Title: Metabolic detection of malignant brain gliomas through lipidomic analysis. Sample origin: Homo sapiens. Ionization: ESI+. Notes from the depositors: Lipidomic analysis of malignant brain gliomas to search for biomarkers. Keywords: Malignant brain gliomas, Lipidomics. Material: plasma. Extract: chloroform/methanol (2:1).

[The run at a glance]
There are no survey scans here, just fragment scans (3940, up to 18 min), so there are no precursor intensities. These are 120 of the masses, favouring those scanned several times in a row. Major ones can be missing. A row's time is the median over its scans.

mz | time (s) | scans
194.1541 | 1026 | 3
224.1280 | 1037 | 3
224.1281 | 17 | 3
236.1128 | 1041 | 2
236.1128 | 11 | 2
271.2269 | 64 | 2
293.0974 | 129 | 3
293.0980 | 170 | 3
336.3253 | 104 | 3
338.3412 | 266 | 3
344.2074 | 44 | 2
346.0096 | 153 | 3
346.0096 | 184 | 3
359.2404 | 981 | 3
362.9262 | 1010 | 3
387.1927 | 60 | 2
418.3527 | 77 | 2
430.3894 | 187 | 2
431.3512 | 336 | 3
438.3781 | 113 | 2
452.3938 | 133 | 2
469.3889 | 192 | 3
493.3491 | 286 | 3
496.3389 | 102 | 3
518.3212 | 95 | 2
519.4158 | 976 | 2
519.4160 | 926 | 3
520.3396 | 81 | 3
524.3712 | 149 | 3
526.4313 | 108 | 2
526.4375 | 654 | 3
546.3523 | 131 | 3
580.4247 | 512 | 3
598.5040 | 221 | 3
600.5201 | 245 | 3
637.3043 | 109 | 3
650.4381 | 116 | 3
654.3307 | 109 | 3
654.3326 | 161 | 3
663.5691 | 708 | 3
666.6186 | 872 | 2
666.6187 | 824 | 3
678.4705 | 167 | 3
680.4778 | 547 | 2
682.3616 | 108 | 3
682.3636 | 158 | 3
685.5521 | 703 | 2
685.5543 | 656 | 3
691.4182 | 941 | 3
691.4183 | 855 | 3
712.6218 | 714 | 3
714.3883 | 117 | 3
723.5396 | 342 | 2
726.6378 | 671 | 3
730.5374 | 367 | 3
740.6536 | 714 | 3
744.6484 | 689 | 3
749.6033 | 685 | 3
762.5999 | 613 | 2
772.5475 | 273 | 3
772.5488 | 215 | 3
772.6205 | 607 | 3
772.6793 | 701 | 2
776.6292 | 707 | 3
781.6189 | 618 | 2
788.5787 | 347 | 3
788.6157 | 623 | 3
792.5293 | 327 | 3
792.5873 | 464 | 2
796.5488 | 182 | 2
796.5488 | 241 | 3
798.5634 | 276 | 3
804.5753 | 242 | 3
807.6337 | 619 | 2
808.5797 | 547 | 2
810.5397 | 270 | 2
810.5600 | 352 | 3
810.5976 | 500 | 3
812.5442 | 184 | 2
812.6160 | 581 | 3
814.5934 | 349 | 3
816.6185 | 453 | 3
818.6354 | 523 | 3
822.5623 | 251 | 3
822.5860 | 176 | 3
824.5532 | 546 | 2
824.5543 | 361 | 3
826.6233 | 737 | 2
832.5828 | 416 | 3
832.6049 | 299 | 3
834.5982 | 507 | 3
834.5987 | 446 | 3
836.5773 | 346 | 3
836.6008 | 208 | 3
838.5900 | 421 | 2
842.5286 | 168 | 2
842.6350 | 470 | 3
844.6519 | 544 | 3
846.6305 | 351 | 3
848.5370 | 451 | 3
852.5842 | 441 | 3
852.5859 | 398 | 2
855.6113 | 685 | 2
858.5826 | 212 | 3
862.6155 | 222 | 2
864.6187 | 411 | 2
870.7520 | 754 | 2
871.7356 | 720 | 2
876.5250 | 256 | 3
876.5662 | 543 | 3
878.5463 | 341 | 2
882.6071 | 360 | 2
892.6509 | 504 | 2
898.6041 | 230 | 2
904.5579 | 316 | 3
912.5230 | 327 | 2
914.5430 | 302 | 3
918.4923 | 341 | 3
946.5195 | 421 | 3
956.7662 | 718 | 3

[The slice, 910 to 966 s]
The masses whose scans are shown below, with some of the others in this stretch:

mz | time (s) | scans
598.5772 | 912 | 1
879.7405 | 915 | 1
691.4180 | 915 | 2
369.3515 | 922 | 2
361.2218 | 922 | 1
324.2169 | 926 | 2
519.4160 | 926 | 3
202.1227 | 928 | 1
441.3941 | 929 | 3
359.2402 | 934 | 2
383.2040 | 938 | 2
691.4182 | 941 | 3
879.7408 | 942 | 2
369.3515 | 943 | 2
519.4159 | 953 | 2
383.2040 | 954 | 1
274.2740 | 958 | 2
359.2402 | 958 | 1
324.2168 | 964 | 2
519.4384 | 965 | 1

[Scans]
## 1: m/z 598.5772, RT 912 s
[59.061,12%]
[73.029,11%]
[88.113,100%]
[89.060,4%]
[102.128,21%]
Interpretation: Best ion formula, uncertain: C37H76NO4+. Confidence 0.62.
Assigned peaks: 73.029: C3H5O2+

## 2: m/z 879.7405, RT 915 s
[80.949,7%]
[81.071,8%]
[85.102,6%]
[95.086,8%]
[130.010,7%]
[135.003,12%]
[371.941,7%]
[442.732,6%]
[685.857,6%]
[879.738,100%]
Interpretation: Best ion formula, uncertain: C55H100NaO6+. A better scan would help confirm this.

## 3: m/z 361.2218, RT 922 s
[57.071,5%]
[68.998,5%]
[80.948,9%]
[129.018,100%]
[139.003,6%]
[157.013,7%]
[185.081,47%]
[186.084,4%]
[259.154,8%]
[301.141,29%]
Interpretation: Likely Tributyl citrate, CCCCOC(=O)CC(O)(CC(=O)OCCCC)C(=O)OCCCC (C18H32O7, [M+H]+). Confidence 0.85. Likely class: Carboxylic acids and derivatives.
Assigned peaks: 57.071: C4H9+ | 68.998: C3HO2+ | 129.018: C5H5O4+ | 157.013: C6H5O5+ | 185.081: C9H13O4+ | 259.154: C13H23O5+
Chance of each structure for C18H32O7 [M+H]+: 85% Tributyl citrate, CCCCOC(=O)CC(O)(CC(=O)OCCCC)C(=O)OCCCC | 4% tris(2-methylpropyl) 2-hydroxypropane-1,2,3-tricarboxylate, CC(C)COC(=O)CC(O)(CC(=O)OCC(C)C)C(=O)OCC(C)C | 11% not listed

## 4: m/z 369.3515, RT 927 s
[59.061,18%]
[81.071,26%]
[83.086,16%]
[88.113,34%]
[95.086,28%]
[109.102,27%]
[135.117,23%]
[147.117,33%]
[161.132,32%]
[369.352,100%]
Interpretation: Best ion formula, uncertain: C27H45+. Confidence 0.78. Likely class: Steroids and steroid derivatives.
Assigned peaks: 81.071: C6H9+ | 83.086: C6H11+ | 95.086: C7H11+ | 109.102: C8H13+ | 135.117: C10H15+ | 147.117: C11H15+ | 161.132: C12H17+ | 369.352: precursor

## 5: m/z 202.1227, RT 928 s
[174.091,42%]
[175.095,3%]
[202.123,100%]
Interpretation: [M+H]+ of C13H15NO; best candidate, uncertain: 6-ethoxy-2,4-dimethylquinoline, CCOc1ccc2nc(C)cc(C)c2c1. Confidence 0.65.
Assigned peaks: 174.091: C11H12NO+ | 202.123: precursor
Chance of each structure for C13H15NO [M+H]+: 65% 6-ethoxy-2,4-dimethylquinoline, CCOc1ccc2nc(C)cc(C)c2c1 | 35% not listed

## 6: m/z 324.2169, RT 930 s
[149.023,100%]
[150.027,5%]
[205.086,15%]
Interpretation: [M+NH4]+ of C18H26O4; a weak lead is 2-O-(3-methylbutyl) 1-O-pentyl benzene-1,2-dicarboxylate, CCCCCOC(=O)c1ccccc1C(=O)OCCC(C)C or something close to it. Confidence 0.51. Likely class: Benzene and substituted derivatives.
Assigned peaks: 149.023: C8H5O3+

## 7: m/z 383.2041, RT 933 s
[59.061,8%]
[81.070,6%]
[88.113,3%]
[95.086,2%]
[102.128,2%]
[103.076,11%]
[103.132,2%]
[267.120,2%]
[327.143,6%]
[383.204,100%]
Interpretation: Likely Tributyl citrate, CCCCOC(=O)CC(O)(CC(=O)OCCCC)C(=O)OCCCC (C18H32O7, [M+Na]+). Confidence 0.70.
Assigned peaks: 81.070: C6H9+ | 95.086: C7H11+ | 103.076: C5H11O2+ | 267.120: C12H20NaO5+ | 327.143: C14H24NaO7+ | 383.204: precursor
Chance of each structure for C18H32O7 [M+Na]+: 70% Tributyl citrate, CCCCOC(=O)CC(O)(CC(=O)OCCCC)C(=O)OCCCC | 30% not listed

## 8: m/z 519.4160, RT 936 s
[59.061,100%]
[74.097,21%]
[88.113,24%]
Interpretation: Low-mass fragments fit 88.113 C5H14N+, 74.097 C4H12N+, 59.061 C2H7N2+. Ranked ion formulas (unconfirmed): C31H55N2O4+, score 0.37.

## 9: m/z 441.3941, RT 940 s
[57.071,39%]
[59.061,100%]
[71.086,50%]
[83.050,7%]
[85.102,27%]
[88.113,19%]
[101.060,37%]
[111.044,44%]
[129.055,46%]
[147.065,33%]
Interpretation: Ion C27H53O4+, likely [M+H]+ of C27H52O4; structure open. Confidence 0.90. Likely class: Fatty Acyls.
Assigned peaks: 57.071: C4H9+ | 71.086: C5H11+ | 83.050: C5H7O+ | 85.102: C6H13+ | 101.060: C5H9O2+ | 111.044: C6H7O2+ | 129.055: C6H9O3+ | 147.065: C6H11O4+
Chance of each structure for C27H52O4 [M+H]+: 14% CCCCCCCCCCCCCOC(=O)CCCCC(=O)OCCCCCCCC (in silico) | 86% not listed

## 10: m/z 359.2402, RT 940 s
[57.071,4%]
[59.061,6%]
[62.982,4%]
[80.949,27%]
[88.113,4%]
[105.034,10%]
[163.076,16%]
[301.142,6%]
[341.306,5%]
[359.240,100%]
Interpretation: The ion is C17H36NaO6+. Another ion of the same compound would help confirm this.

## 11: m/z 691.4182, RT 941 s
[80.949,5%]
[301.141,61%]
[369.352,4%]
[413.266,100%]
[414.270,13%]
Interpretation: Ion C40H60NaO8+, likely [M+Na]+ of C40H60O8; structure open. Confidence 0.82.
Assigned peaks: 301.141: C16H22NaO4+ | 413.266: C24H38NaO4+

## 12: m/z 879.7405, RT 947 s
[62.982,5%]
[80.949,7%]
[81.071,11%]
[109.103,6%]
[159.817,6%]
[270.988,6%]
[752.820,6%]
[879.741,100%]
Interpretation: A weak lead: HexCer 46:4;O2, C52H95NO8, [M+NH4]+.

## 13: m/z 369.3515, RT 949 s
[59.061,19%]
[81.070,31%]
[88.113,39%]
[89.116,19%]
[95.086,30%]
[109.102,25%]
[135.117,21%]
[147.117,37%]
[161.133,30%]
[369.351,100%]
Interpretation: Best ion formula, uncertain: C27H45+. Confidence 0.78. Likely class: Steroids and steroid derivatives.
Assigned peaks: 81.070: C6H9+ | 95.086: C7H11+ | 109.102: C8H13+ | 135.117: C10H15+ | 147.117: C11H15+ | 161.133: C12H17+ | 369.351: precursor

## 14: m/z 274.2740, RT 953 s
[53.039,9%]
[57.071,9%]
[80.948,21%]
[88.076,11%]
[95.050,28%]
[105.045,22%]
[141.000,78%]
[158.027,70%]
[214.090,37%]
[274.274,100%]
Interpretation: The ion is C16H36NO2+. Much of the strong signal is not assigned to this ion.

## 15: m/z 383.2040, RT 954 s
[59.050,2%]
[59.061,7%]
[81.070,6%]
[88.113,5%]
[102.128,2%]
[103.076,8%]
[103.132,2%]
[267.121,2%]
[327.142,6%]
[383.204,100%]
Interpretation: [M+Na]+ of C18H32O7; best candidate, uncertain: Tributyl citrate, CCCCOC(=O)CC(O)(CC(=O)OCCCC)C(=O)OCCCC. Confidence 0.69.
Assigned peaks: 59.050: C3H7O+ | 81.070: C6H9+ | 103.076: C5H11O2+ | 267.121: C12H20NaO5+ | 327.142: C14H24NaO7+ | 383.204: precursor
Chance of each structure for C18H32O7 [M+Na]+: 69% Tributyl citrate, CCCCOC(=O)CC(O)(CC(=O)OCCCC)C(=O)OCCCC | 31% not listed

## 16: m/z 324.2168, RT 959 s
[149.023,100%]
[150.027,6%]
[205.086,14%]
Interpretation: [M+NH4]+ of C18H26O4; a weak lead is 2-O-(3-methylbutyl) 1-O-pentyl benzene-1,2-dicarboxylate, CCCCCOC(=O)c1ccccc1C(=O)OCCC(C)C or something close to it. Confidence 0.51. Likely class: Benzene and substituted derivatives.
Assigned peaks: 149.023: C8H5O3+

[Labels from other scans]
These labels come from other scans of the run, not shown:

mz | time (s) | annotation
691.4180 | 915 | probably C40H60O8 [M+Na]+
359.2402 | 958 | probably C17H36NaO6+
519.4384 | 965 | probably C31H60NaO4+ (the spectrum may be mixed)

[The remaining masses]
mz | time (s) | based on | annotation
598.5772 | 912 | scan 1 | tentatively C37H76NO4+
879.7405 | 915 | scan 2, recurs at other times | tentatively C55H100NaO6+ (perhaps background, or a peak's tail)
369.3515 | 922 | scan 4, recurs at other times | tentatively C27H45+ (perhaps background, or a peak's tail)
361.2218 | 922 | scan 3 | likely Tributyl citrate, C18H32O7 [M+H]+, usually a lab contaminant
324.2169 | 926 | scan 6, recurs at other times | tentatively 2-O-(3-methylbutyl) 1-O-pentyl benzene-1,2-dicarboxylate or an isomer, C18H26O4 [M+NH4]+, usually a lab contaminant (perhaps background, or a peak's tail)
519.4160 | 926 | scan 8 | unknown
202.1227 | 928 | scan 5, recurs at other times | tentatively 6-ethoxy-2,4-dimethylquinoline, C13H15NO [M+H]+ (perhaps background, or a peak's tail)
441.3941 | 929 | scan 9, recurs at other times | probably C27H52O4 [M+H]+ (perhaps background, or a peak's tail)
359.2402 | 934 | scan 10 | probably C17H36NaO6+
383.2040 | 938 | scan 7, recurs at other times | likely Tributyl citrate, C18H32O7 [M+Na]+, usually a lab contaminant (perhaps background, or a peak's tail)
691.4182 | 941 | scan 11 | probably C40H60O8 [M+Na]+
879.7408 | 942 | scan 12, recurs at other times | tentatively HexCer 46:4;O2, C52H95NO8 [M+NH4]+ (perhaps background, or a peak's tail)
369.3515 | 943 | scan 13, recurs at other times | tentatively C27H45+ (perhaps background, or a peak's tail)
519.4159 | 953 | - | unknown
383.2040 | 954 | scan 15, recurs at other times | tentatively Tributyl citrate, C18H32O7 [M+Na]+, usually a lab contaminant (perhaps background, or a peak's tail)
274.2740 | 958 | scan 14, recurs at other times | probably C16H36NO2+ (the spectrum may be mixed) (perhaps background, or a peak's tail)
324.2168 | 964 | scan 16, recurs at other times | tentatively 2-O-(3-methylbutyl) 1-O-pentyl benzene-1,2-dicarboxylate or an isomer, C18H26O4 [M+NH4]+, usually a lab contaminant (perhaps background, or a peak's tail)